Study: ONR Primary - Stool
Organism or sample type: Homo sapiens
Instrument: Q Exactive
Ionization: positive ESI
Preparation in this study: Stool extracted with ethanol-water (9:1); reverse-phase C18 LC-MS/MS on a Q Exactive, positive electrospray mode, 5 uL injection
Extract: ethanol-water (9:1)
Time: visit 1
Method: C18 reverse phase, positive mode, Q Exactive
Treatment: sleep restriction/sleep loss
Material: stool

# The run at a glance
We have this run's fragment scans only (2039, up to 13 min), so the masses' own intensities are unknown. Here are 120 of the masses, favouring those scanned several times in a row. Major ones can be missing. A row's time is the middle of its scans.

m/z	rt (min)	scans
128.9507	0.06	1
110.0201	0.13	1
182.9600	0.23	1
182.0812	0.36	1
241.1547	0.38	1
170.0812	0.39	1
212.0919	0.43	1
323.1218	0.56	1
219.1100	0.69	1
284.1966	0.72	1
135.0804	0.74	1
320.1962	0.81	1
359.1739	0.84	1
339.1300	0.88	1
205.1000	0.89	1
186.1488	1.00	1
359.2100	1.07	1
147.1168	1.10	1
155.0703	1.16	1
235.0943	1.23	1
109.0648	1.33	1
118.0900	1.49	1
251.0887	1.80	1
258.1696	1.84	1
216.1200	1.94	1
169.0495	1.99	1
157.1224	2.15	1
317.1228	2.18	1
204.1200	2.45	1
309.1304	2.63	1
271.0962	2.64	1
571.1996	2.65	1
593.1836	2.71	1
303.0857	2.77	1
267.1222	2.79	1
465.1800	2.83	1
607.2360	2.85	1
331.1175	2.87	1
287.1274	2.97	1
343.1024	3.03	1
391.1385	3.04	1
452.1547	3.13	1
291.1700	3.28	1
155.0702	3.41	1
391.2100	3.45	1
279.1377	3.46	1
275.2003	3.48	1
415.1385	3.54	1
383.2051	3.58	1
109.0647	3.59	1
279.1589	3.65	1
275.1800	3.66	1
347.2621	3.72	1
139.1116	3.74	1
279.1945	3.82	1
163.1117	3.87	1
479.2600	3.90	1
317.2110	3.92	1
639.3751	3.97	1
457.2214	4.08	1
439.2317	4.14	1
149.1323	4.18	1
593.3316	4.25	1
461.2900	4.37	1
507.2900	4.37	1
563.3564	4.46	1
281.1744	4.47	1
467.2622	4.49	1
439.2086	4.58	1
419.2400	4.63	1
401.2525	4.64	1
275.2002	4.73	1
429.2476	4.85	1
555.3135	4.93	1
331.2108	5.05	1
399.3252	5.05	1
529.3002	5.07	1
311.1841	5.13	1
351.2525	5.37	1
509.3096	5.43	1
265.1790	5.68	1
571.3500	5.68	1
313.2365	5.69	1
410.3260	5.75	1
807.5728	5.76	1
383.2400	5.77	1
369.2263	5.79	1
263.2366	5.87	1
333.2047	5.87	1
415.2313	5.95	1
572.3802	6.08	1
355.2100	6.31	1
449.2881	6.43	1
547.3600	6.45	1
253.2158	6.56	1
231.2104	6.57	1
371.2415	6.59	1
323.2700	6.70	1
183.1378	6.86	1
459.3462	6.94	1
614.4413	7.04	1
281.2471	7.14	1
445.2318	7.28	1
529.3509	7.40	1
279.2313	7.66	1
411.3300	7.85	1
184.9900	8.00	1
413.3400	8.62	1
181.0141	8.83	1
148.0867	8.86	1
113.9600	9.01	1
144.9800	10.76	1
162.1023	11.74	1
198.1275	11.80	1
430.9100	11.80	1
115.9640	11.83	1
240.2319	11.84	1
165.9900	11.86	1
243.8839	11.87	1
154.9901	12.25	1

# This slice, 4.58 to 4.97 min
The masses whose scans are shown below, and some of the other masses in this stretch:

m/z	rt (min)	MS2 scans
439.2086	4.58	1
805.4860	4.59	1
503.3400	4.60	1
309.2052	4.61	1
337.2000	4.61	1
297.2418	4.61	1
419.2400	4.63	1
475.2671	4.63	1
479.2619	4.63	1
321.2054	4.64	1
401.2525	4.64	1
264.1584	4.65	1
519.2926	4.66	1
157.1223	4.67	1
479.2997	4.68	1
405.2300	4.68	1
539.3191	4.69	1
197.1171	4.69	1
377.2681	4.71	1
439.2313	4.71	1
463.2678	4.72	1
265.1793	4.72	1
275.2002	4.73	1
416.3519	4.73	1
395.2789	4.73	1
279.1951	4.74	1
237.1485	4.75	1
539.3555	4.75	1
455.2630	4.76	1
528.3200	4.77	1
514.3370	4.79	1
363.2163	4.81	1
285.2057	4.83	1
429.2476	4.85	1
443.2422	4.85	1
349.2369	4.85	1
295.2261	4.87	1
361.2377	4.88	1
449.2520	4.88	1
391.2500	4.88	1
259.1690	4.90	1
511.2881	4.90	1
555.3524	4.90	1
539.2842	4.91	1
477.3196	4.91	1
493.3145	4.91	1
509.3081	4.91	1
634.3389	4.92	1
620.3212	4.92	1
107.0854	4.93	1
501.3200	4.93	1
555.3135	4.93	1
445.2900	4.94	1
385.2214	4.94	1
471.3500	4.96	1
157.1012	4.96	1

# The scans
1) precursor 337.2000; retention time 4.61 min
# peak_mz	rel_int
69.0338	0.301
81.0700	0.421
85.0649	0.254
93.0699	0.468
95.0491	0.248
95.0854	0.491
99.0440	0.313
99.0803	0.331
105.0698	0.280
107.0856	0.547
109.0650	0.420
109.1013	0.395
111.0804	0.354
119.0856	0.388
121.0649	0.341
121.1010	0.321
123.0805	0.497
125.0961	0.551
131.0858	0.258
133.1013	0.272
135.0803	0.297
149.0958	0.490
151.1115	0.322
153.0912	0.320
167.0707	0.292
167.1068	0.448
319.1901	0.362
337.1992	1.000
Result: Tentative composition C19H29O5+. Another ion of the same compound would help confirm this. (p = 0.63).
Peak formulas, by exact mass: 337.1992: precursor; 319.1901: C19H27O4+ (H2O lost); 167.1068: C10H15O2+; 167.0707: C9H11O3+; 153.0912: C9H13O2+; 151.1115: C10H15O+; 131.0858: C10H11+; 121.0649: C8H9O+; 119.0856: C9H11+; 111.0804: C7H11O+; 109.1013: C8H13+; 109.0650: C7H9O+; 107.0856: C8H11+; 105.0698: C8H9+; 99.0803: C6H11O+; 99.0440: C5H7O2+; 95.0854: C7H11+; 95.0491: C6H7O+; 93.0699: C7H9+; 85.0649: C5H9O+; 81.0700: C6H9+; 69.0338: C4H5O+

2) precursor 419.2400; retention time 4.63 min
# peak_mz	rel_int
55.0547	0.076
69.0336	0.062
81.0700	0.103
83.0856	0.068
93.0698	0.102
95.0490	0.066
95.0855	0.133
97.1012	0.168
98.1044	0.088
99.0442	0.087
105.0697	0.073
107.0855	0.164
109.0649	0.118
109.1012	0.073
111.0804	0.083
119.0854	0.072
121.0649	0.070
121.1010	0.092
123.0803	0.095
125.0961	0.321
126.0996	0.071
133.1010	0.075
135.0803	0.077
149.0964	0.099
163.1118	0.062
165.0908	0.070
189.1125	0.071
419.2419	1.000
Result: Tentative composition C22H36NaO6+. (p = 0.63).
Peak formulas, by exact mass: 419.2419: precursor; 189.1125: C9H17O4+; 165.0908: C10H13O2+; 163.1118: C11H15O+; 121.0649: C8H9O+; 119.0854: C9H11+; 111.0804: C7H11O+; 109.1012: C8H13+; 109.0649: C7H9O+; 107.0855: C8H11+; 105.0697: C8H9+; 99.0442: C5H7O2+; 97.1012: C7H13+; 95.0855: C7H11+; 95.0490: C6H7O+; 93.0698: C7H9+; 83.0856: C6H11+; 81.0700: C6H9+; 69.0336: C4H5O+; 55.0547: C4H7+

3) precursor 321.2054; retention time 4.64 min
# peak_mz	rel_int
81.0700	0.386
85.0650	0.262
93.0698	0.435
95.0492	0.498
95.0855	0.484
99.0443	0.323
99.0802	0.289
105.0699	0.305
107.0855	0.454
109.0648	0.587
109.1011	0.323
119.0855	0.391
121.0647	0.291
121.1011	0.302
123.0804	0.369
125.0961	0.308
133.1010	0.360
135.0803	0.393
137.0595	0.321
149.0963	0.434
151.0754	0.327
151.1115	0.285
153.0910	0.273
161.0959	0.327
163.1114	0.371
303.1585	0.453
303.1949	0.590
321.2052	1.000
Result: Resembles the [M+H-H2O]+ spectrum of FA 18:3;O2 (m/z 293.2111); the precursor differs by +CO. That gives C19H29O4+. Treat the relationship as a lead only.
Peak formulas, by exact mass: 321.2052: precursor; 303.1949: C19H27O3+ (H2O lost); 163.1114: C11H15O+; 161.0959: C11H13O+; 153.0910: C9H13O2+; 151.1115: C10H15O+; 151.0754: C9H11O2+; 137.0595: C8H9O2+; 121.0647: C8H9O+; 119.0855: C9H11+; 109.1011: C8H13+; 109.0648: C7H9O+; 107.0855: C8H11+; 105.0699: C8H9+; 99.0443: C5H7O2+; 95.0855: C7H11+; 95.0492: C6H7O+; 93.0698: C7H9+; 85.0650: C5H9O+; 81.0700: C6H9+

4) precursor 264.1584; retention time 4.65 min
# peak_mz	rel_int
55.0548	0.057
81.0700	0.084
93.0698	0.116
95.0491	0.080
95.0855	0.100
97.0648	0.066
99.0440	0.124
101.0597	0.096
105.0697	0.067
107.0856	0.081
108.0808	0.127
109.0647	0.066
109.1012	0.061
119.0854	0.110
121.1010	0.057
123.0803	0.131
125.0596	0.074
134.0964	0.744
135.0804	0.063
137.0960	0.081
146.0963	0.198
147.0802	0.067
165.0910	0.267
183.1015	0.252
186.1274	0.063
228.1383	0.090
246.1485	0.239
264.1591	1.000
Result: Composition C15H22NO3+; not identified further. (p = 0.99).
Peak formulas, by exact mass: 264.1591: precursor; 246.1485: C15H20NO2+ (H2O lost); 228.1383: C15H18NO+ (2 H2O lost); 186.1274: C13H16N+ (C2H6O3 lost); 183.1015: C10H15O3+ (C5H7N lost); 165.0910: C10H13O2+ (C5H9NO lost); 147.0802: C10H11O+; 146.0963: C10H12N+; 137.0960: C9H13O+; 134.0964: C9H12N+; 125.0596: C7H9O2+; 119.0854: C9H11+; 109.1012: C8H13+; 109.0647: C7H9O+; 108.0808: C7H10N+; 107.0856: C8H11+; 105.0697: C8H9+; 101.0597: C5H9O2+; 99.0440: C5H7O2+; 97.0648: C6H9O+; 95.0855: C7H11+; 95.0491: C6H7O+; 93.0698: C7H9+; 81.0700: C6H9+; 55.0548: C4H7+

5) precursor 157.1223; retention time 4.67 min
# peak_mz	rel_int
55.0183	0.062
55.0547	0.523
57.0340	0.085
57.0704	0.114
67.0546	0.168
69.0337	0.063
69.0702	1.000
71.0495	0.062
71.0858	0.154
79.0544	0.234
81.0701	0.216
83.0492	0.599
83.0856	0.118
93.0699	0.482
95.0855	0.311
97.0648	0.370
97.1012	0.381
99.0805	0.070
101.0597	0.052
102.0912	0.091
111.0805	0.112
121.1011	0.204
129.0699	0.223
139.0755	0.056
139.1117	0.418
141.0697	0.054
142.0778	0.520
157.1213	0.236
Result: Ion C9H17O2+, likely [M+H]+ of C9H16O2; structure open. (p = 0.80).
Peak formulas, by exact mass: 157.1213: precursor; 139.1117: C9H15O+ (H2O lost); 111.0805: C7H11O+ (C2H6O lost); 101.0597: C5H9O2+ (C4H8 lost); 99.0805: C6H11O+ (C3H6O lost); 97.1012: C7H13+ (C2H4O2 lost); 97.0648: C6H9O+ (C3H8O lost); 95.0855: C7H11+ (C2H6O2 lost); 93.0699: C7H9+; 83.0856: C6H11+ (C3H6O2 lost); 83.0492: C5H7O+ (C4H10O lost); 81.0701: C6H9+ (C3H8O2 lost); 79.0544: C6H7+; 71.0858: C5H11+ (C4H6O2 lost); 71.0495: C4H7O+ (C5H10O lost); 69.0702: C5H9+ (C4H8O2 lost); 69.0337: C4H5O+ (C5H12O lost); 67.0546: C5H7+ (C4H10O2 lost); 57.0704: C4H9+; 57.0340: C3H5O+; 55.0547: C4H7+; 55.0183: C3H3O+
Chance of each structure for C9H16O2 [M+H]+: Delta-nonalactone, CCCCC1CCCC(=O)O1, p=0.08; Allyl hexanoate, C=CCOC(=O)CCCCC, p=0.04; other, p=0.88

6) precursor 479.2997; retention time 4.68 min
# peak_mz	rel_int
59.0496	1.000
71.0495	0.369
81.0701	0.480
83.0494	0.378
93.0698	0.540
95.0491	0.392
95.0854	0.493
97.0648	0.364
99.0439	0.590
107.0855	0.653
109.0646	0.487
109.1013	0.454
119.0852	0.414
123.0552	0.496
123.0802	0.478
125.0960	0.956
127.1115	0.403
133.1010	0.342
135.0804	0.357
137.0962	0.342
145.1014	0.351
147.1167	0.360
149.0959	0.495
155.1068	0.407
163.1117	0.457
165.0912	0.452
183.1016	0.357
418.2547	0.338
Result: Composition C27H43O7+; not identified further. (p = 0.93).
Peak formulas, by exact mass: 183.1016: C10H15O3+; 165.0912: C10H13O2+; 163.1117: C11H15O+; 155.1068: C9H15O2+; 147.1167: C11H15+; 145.1014: C11H13+; 137.0962: C9H13O+; 127.1115: C8H15O+; 119.0852: C9H11+; 109.1013: C8H13+; 109.0646: C7H9O+; 107.0855: C8H11+; 99.0439: C5H7O2+; 97.0648: C6H9O+; 95.0854: C7H11+; 95.0491: C6H7O+; 93.0698: C7H9+; 83.0494: C5H7O+; 81.0701: C6H9+; 71.0495: C4H7O+; 59.0496: C3H7O+

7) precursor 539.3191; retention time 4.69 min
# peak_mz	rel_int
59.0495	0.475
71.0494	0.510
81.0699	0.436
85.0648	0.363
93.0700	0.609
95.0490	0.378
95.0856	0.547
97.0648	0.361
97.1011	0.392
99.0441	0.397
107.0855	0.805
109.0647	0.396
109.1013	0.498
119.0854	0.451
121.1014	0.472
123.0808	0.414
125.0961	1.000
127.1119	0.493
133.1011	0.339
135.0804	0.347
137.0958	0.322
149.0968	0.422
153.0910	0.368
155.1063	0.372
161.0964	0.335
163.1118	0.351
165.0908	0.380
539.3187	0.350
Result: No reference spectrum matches. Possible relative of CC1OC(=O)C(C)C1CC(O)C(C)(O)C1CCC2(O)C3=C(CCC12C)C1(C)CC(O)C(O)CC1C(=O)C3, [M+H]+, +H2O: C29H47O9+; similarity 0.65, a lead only. Tentative formulas, best first: C29H47O9+, score 0.29. By mass alone: 163.1118 C11H15O+, 127.1119 C8H15O+, 119.0854 C9H11+, 109.1013 C8H13+, 109.0647 C7H9O+, 107.0855 C8H11+, 99.0441 C5H7O2+, 97.1011 C7H13+, 97.0648 C6H9O+, 95.0856 C7H11+, 95.0490 C6H7O+, 93.0700 C7H9+, 85.0648 C5H9O+, 81.0699 C6H9+, 71.0494 C4H7O+, 59.0495 C3H7O+.

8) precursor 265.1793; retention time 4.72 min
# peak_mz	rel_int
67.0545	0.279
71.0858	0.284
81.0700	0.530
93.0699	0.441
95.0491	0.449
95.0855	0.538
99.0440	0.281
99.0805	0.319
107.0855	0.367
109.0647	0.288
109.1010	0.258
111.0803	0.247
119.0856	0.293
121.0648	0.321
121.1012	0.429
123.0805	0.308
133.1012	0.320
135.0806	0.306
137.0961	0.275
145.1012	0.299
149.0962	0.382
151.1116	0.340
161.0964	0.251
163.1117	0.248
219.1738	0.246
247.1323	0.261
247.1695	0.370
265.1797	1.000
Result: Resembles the [M+H]+ spectrum of 4,4a-Dimethyl-6-prop-1-en-2-yl-1,3,4,5,6,7-hexahydronaphthalen-2-one (C=C(C)C1CC=C2CC(=O)CC(C)C2(C)C1, m/z 219.1743); the precursor differs by +CH2O2. That gives C16H24O3 ([M+H]+). The formula is firmer than the structure.
Peak formulas, by exact mass: 265.1797: precursor; 247.1695: C16H23O2+ (H2O lost); 219.1738: C15H23O+ (CH2O2 lost); 163.1117: C11H15O+; 161.0964: C11H13O+; 145.1012: C11H13+; 137.0961: C9H13O+; 121.0648: C8H9O+; 119.0856: C9H11+; 111.0803: C7H11O+; 109.1010: C8H13+; 109.0647: C7H9O+; 107.0855: C8H11+; 99.0440: C5H7O2+; 95.0855: C7H11+; 95.0491: C6H7O+; 93.0699: C7H9+; 81.0700: C6H9+; 67.0545: C5H7+

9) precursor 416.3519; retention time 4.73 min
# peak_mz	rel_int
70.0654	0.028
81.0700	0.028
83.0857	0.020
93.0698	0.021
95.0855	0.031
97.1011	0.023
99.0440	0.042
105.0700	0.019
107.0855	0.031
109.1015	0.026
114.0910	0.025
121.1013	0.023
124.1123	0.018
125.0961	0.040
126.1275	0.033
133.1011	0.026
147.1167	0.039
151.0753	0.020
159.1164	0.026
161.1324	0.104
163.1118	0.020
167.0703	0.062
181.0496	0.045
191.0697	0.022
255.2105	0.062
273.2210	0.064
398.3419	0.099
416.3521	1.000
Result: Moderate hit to Tomatidine, CC1CCC2(NC1)OC1CC3C4CCC5CC(O)CCC5(C)C4CCC3(C)C1C2C; C27H45NO2 as [M+H]+. The formula is firmer than the structure.
Peak formulas, by exact mass: 416.3521: precursor; 398.3419: C27H44NO+ (H2O lost); 273.2210: C19H29O+; 255.2105: C19H27+; 163.1118: C11H15O+; 161.1324: C12H17+; 159.1164: C12H15+; 147.1167: C11H15+; 126.1275: C8H16N+; 124.1123: C8H14N+; 114.0910: C6H12NO+; 109.1015: C8H13+; 107.0855: C8H11+; 105.0700: C8H9+; 95.0855: C7H11+; 93.0698: C7H9+; 81.0700: C6H9+; 70.0654: C4H8N+

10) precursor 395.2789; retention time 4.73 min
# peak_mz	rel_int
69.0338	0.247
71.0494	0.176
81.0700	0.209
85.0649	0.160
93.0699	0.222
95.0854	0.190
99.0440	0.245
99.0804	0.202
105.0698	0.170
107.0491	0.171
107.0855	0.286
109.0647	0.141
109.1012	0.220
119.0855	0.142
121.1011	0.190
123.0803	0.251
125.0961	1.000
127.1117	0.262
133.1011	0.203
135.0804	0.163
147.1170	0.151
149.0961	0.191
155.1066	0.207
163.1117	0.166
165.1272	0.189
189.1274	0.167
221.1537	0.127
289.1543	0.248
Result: Level 4: C23H39O5+.
Peak formulas, by exact mass: 221.1537: C14H21O2+; 189.1274: C13H17O+; 165.1272: C11H17O+; 163.1117: C11H15O+; 155.1066: C9H15O2+; 147.1170: C11H15+; 127.1117: C8H15O+; 119.0855: C9H11+; 109.1012: C8H13+; 109.0647: C7H9O+; 107.0855: C8H11+; 107.0491: C7H7O+; 105.0698: C8H9+; 99.0804: C6H11O+; 99.0440: C5H7O2+; 95.0854: C7H11+; 93.0699: C7H9+; 85.0649: C5H9O+; 81.0700: C6H9+; 71.0494: C4H7O+; 69.0338: C4H5O+

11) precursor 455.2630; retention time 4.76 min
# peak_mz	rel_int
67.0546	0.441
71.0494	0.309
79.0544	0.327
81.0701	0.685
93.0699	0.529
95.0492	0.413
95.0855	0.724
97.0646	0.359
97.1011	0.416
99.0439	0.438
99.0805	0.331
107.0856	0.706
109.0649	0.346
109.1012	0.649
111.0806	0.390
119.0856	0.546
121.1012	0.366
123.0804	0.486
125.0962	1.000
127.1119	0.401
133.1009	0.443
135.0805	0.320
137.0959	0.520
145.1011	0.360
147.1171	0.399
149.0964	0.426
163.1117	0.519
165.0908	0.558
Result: Tentative composition C24H39O8+. The call may need more than this one scan. (p = 0.55).
Peak formulas, by exact mass: 165.0908: C10H13O2+; 163.1117: C11H15O+; 147.1171: C11H15+; 145.1011: C11H13+; 137.0959: C9H13O+; 127.1119: C8H15O+; 119.0856: C9H11+; 111.0806: C7H11O+; 109.1012: C8H13+; 109.0649: C7H9O+; 107.0856: C8H11+; 99.0805: C6H11O+; 99.0439: C5H7O2+; 97.1011: C7H13+; 97.0646: C6H9O+; 95.0855: C7H11+; 95.0492: C6H7O+; 93.0699: C7H9+; 81.0701: C6H9+; 79.0544: C6H7+; 71.0494: C4H7O+; 67.0546: C5H7+

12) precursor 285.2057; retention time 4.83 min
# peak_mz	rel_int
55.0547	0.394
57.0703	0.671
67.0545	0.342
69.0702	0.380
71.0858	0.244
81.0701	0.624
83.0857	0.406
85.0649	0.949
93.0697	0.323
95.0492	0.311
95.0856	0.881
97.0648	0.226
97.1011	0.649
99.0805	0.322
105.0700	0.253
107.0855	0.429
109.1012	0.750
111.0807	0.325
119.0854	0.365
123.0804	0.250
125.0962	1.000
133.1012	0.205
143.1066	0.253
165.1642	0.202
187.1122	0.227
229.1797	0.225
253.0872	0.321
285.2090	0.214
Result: Composition C16H29O4+; not identified further. (p = 1.00).
Peak formulas, by exact mass: 285.2090: precursor; 229.1797: C13H25O3+ (C3H4O lost); 187.1122: C13H15O+; 165.1642: C12H21+; 143.1066: C8H15O2+; 119.0854: C9H11+; 111.0807: C7H11O+; 109.1012: C8H13+; 107.0855: C8H11+; 105.0700: C8H9+; 99.0805: C6H11O+; 97.1011: C7H13+; 97.0648: C6H9O+; 95.0856: C7H11+; 95.0492: C6H7O+; 93.0697: C7H9+; 85.0649: C5H9O+; 83.0857: C6H11+; 81.0701: C6H9+; 71.0858: C5H11+; 69.0702: C5H9+; 67.0545: C5H7+; 57.0703: C4H9+; 55.0547: C4H7+

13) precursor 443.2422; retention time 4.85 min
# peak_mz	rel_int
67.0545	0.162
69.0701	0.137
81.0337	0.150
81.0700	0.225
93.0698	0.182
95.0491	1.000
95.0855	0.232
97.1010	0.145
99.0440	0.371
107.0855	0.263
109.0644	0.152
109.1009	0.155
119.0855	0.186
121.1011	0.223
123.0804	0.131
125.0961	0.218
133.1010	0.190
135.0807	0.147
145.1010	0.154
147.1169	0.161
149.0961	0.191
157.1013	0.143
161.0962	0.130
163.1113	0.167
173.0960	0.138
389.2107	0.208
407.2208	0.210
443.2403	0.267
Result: Composition C26H35O6+; not identified further. (p = 1.00).
Peak formulas, by exact mass: 443.2403: precursor; 407.2208: C26H31O4+ (2 H2O lost); 389.2107: C26H29O3+ (3 H2O lost); 173.0960: C12H13O+; 163.1113: C11H15O+; 161.0962: C11H13O+; 157.1013: C12H13+; 147.1169: C11H15+; 145.1010: C11H13+; 119.0855: C9H11+; 109.1009: C8H13+; 109.0644: C7H9O+; 107.0855: C8H11+; 99.0440: C5H7O2+; 97.1010: C7H13+; 95.0855: C7H11+; 95.0491: C6H7O+; 93.0698: C7H9+; 81.0700: C6H9+; 81.0337: C5H5O+; 69.0701: C5H9+; 67.0545: C5H7+

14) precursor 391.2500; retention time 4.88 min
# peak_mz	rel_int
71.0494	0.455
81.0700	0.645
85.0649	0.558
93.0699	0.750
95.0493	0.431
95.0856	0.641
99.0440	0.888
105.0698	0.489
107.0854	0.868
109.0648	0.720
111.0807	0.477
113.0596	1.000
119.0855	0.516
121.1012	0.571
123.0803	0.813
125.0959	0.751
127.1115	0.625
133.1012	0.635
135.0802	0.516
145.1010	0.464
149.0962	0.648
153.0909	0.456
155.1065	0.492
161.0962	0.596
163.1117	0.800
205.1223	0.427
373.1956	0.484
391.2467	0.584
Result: Composition C23H35O5+; not identified further. (p = 0.98).
Peak formulas, by exact mass: 391.2467: precursor; 205.1223: C13H17O2+; 163.1117: C11H15O+; 161.0962: C11H13O+; 155.1065: C9H15O2+; 153.0909: C9H13O2+; 145.1010: C11H13+; 127.1115: C8H15O+; 119.0855: C9H11+; 113.0596: C6H9O2+; 111.0807: C7H11O+; 109.0648: C7H9O+; 107.0854: C8H11+; 105.0698: C8H9+; 99.0440: C5H7O2+; 95.0856: C7H11+; 95.0493: C6H7O+; 93.0699: C7H9+; 85.0649: C5H9O+; 81.0700: C6H9+; 71.0494: C4H7O+

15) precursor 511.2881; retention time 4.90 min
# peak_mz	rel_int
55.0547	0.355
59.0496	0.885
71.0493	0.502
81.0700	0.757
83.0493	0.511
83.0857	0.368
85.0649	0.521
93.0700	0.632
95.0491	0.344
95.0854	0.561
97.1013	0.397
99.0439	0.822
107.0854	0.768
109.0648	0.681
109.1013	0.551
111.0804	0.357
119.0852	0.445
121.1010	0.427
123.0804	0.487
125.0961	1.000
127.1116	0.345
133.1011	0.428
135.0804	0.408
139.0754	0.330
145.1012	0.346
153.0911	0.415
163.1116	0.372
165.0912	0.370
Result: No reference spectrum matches. Tentative formulas, best first: C27H43O9+, score 0.31. By mass alone: 163.1116 C11H15O+, 145.1012 C11H13+, 127.1116 C8H15O+, 119.0852 C9H11+, 111.0804 C7H11O+, 109.1013 C8H13+, 109.0648 C7H9O+, 107.0854 C8H11+, 99.0439 C5H7O2+, 97.1013 C7H13+, 95.0854 C7H11+, 95.0491 C6H7O+, 93.0700 C7H9+, 85.0649 C5H9O+, 83.0857 C6H11+, 83.0493 C5H7O+, 81.0700 C6H9+, 71.0493 C4H7O+, 59.0496 C3H7O+, 55.0547 C4H7+.

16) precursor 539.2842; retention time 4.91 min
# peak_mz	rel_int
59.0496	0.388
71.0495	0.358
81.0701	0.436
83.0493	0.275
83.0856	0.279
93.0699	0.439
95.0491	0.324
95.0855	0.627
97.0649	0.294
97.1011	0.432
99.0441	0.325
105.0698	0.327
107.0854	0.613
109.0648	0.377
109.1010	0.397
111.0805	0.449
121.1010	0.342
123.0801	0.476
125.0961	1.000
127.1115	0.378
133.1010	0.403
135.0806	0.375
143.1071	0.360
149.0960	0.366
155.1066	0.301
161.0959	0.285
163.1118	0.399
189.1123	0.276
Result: Tentative composition C28H43O10+. (p = 0.77).
Peak formulas, by exact mass: 189.1123: C9H17O4+; 163.1118: C11H15O+; 161.0959: C11H13O+; 155.1066: C9H15O2+; 143.1071: C8H15O2+; 127.1115: C8H15O+; 111.0805: C7H11O+; 109.1010: C8H13+; 109.0648: C7H9O+; 107.0854: C8H11+; 105.0698: C8H9+; 99.0441: C5H7O2+; 97.1011: C7H13+; 97.0649: C6H9O+; 95.0855: C7H11+; 95.0491: C6H7O+; 93.0699: C7H9+; 83.0856: C6H11+; 83.0493: C5H7O+; 81.0701: C6H9+; 71.0495: C4H7O+; 59.0496: C3H7O+

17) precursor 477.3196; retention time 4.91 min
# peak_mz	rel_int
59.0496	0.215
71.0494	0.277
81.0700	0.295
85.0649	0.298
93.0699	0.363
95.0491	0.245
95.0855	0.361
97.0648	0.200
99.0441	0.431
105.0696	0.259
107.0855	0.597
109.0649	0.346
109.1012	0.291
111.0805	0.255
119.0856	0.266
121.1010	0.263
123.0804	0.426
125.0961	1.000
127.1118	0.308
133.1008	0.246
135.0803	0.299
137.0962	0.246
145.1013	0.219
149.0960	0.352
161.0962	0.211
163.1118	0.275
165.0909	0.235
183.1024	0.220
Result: Composition C28H45O6+; not identified further. (p = 0.95).
Peak formulas, by exact mass: 183.1024: C10H15O3+; 165.0909: C10H13O2+; 163.1118: C11H15O+; 161.0962: C11H13O+; 145.1013: C11H13+; 137.0962: C9H13O+; 127.1118: C8H15O+; 119.0856: C9H11+; 111.0805: C7H11O+; 109.1012: C8H13+; 109.0649: C7H9O+; 107.0855: C8H11+; 105.0696: C8H9+; 99.0441: C5H7O2+; 97.0648: C6H9O+; 95.0855: C7H11+; 95.0491: C6H7O+; 93.0699: C7H9+; 85.0649: C5H9O+; 81.0700: C6H9+; 71.0494: C4H7O+; 59.0496: C3H7O+

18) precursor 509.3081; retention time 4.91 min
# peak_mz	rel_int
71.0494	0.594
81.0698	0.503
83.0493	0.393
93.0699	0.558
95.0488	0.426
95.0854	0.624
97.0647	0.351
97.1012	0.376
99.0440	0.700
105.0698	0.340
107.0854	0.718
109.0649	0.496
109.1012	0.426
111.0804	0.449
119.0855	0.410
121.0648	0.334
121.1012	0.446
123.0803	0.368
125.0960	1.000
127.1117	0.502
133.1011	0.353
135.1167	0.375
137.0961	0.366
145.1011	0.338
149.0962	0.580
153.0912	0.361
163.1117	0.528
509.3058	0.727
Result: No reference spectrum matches. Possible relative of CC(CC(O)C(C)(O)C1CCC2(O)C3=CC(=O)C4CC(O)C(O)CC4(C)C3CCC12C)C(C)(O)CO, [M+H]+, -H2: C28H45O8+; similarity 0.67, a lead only. Tentative formulas, best first: C32H45O3S+, score 0.25; C28H45O8+, score 0.14; C26H46NaO8+, score 0.09. By mass alone: 163.1117 C11H15O+, 145.1011 C11H13+, 137.0961 C9H13O+, 135.1167 C10H15+, 127.1117 C8H15O+, 121.0648 C8H9O+, 119.0855 C9H11+, 111.0804 C7H11O+, 109.1012 C8H13+, 109.0649 C7H9O+, 107.0854 C8H11+, 105.0698 C8H9+, 99.0440 C5H7O2+, 97.1012 C7H13+, 97.0647 C6H9O+, 95.0854 C7H11+, 93.0699 C7H9+, 83.0493 C5H7O+, 81.0698 C6H9+, 71.0494 C4H7O+.

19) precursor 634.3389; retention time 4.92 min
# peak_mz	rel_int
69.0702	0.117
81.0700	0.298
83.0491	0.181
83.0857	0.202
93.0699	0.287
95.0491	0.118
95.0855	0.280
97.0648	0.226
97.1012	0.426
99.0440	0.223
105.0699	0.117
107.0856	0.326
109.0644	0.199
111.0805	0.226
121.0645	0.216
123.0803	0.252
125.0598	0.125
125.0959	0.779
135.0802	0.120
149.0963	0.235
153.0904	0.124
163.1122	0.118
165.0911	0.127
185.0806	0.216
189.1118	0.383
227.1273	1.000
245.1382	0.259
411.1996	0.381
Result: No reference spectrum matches. Tentative formulas, best first: C37H48NO8+, score 0.11. By mass alone: 163.1122 C11H15O+, 125.0598 C7H9O2+, 111.0805 C7H11O+, 107.0856 C8H11+, 105.0699 C8H9+, 99.0440 C5H7O2+, 97.1012 C7H13+, 97.0648 C6H9O+, 95.0855 C7H11+, 95.0491 C6H7O+, 93.0699 C7H9+, 83.0857 C6H11+, 83.0491 C5H7O+, 81.0700 C6H9+, 69.0702 C5H9+.

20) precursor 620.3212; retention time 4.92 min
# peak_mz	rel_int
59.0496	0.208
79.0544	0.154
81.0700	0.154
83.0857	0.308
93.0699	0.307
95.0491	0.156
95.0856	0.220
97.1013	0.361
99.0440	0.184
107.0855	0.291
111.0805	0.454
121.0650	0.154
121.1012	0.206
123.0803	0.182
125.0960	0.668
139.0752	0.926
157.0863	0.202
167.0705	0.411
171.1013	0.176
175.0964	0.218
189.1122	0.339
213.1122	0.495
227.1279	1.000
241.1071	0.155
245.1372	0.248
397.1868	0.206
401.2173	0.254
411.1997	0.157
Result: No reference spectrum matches. Tentative formulas, best first: C36H46NO8+, score 0.52. If C36H46NO8+: fragments: 411.1997 C21H31O8+, 401.2173 C20H33O8+, 397.1868 C20H29O8+, 241.1071 C12H17O5+, 227.1279 C12H19O4+, 213.1122 C11H17O4+, 189.1122 C9H17O4+, 175.0964 C8H15O4+, 171.1013 C9H15O3+, 167.0705 C9H11O3+, 157.0863 C8H13O3+, 139.0752 C8H11O2+, 121.0650 C8H9O+, 111.0805 C7H11O+, 107.0855 C8H11+, 99.0440 C5H7O2+, 97.1013 C7H13+, 95.0856 C7H11+, 95.0491 C6H7O+, 93.0699 C7H9+, 83.0857 C6H11+, 81.0700 C6H9+, 79.0544 C6H7+, 59.0496 C3H7O+.

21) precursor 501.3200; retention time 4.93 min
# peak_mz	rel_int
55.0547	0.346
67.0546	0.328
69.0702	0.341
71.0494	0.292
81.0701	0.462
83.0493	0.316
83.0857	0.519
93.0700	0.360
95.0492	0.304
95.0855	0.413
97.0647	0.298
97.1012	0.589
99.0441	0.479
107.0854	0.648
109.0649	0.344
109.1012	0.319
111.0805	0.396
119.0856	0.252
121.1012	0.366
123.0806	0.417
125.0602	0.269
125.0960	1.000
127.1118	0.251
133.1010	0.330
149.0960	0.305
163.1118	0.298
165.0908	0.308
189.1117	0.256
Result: Tentative composition C30H45O6+. (p = 0.86).
Peak formulas, by exact mass: 189.1117: C9H17O4+; 165.0908: C10H13O2+; 163.1118: C11H15O+; 127.1118: C8H15O+; 125.0602: C7H9O2+; 119.0856: C9H11+; 111.0805: C7H11O+; 109.1012: C8H13+; 109.0649: C7H9O+; 107.0854: C8H11+; 99.0441: C5H7O2+; 97.1012: C7H13+; 97.0647: C6H9O+; 95.0855: C7H11+; 95.0492: C6H7O+; 93.0700: C7H9+; 83.0857: C6H11+; 83.0493: C5H7O+; 81.0701: C6H9+; 71.0494: C4H7O+; 69.0702: C5H9+; 67.0546: C5H7+; 55.0547: C4H7+

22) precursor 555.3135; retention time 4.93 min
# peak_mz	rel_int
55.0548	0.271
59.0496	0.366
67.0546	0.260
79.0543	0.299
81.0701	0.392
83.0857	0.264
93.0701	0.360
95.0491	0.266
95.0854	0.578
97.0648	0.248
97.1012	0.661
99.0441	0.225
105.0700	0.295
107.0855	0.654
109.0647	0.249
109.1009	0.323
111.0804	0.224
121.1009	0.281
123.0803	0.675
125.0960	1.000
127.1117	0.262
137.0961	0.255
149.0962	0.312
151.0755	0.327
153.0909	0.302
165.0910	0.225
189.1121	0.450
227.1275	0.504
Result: Ion C27H48NaO10+, likely [M+Na]+ of C27H48O10; structure open. This scan alone may not settle the call. (p = 0.70).
Peak formulas, by exact mass: 227.1275: C12H19O4+; 189.1121: C9H17O4+; 165.0910: C10H13O2+; 153.0909: C9H13O2+; 151.0755: C9H11O2+; 137.0961: C9H13O+; 127.1117: C8H15O+; 111.0804: C7H11O+; 109.1009: C8H13+; 109.0647: C7H9O+; 107.0855: C8H11+; 105.0700: C8H9+; 99.0441: C5H7O2+; 97.1012: C7H13+; 97.0648: C6H9O+; 95.0854: C7H11+; 95.0491: C6H7O+; 93.0701: C7H9+; 83.0857: C6H11+; 81.0701: C6H9+; 79.0543: C6H7+; 67.0546: C5H7+; 59.0496: C3H7O+; 55.0548: C4H7+

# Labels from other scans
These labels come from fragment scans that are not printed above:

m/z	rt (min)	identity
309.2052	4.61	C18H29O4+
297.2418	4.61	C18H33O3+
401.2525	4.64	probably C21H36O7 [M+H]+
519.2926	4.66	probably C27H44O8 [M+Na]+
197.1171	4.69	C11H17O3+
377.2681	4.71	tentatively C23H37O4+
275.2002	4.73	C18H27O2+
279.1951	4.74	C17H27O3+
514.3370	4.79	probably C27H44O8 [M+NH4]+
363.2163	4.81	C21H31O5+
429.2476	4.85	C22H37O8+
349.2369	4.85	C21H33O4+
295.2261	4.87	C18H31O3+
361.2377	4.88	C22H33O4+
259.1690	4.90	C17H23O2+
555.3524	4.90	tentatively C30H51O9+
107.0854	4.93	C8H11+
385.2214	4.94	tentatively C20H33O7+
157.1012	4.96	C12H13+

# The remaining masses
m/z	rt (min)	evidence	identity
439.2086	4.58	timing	probably [M+K]+ of the molecule that gives 401.2525 (C21H36O7)
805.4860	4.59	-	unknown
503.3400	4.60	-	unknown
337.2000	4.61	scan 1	tentatively C19H29O5+
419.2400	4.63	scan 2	tentatively C22H36NaO6+
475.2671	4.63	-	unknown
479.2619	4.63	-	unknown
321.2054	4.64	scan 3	C19H29O4+
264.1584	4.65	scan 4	C15H22NO3+
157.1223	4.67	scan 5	probably C9H16O2 [M+H]+
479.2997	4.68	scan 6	C27H43O7+
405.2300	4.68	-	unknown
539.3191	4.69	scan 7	unknown
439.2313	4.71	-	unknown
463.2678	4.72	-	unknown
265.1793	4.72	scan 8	probably C16H24O3 [M+H]+
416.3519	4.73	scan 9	tentatively Tomatidine or an isomer, C27H45NO2 [M+H]+
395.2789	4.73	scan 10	C23H39O5+
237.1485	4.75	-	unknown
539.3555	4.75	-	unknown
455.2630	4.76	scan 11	tentatively C24H39O8+
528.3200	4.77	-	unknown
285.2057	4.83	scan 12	C16H29O4+
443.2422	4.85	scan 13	C26H35O6+
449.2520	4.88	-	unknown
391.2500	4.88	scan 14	C23H35O5+
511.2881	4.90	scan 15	unknown
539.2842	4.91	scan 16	tentatively C28H43O10+
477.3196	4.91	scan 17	C28H45O6+
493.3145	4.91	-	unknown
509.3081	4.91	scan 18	unknown
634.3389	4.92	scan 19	unknown
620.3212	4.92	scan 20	unknown
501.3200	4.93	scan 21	tentatively C30H45O6+
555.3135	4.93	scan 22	probably C27H48O10 [M+Na]+
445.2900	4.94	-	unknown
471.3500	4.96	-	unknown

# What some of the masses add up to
- At 4.64 min, 2 masses probably come from one molecule, C21H36O7: 401.2525 [M+H]+ and 439.2086 [M+K]+.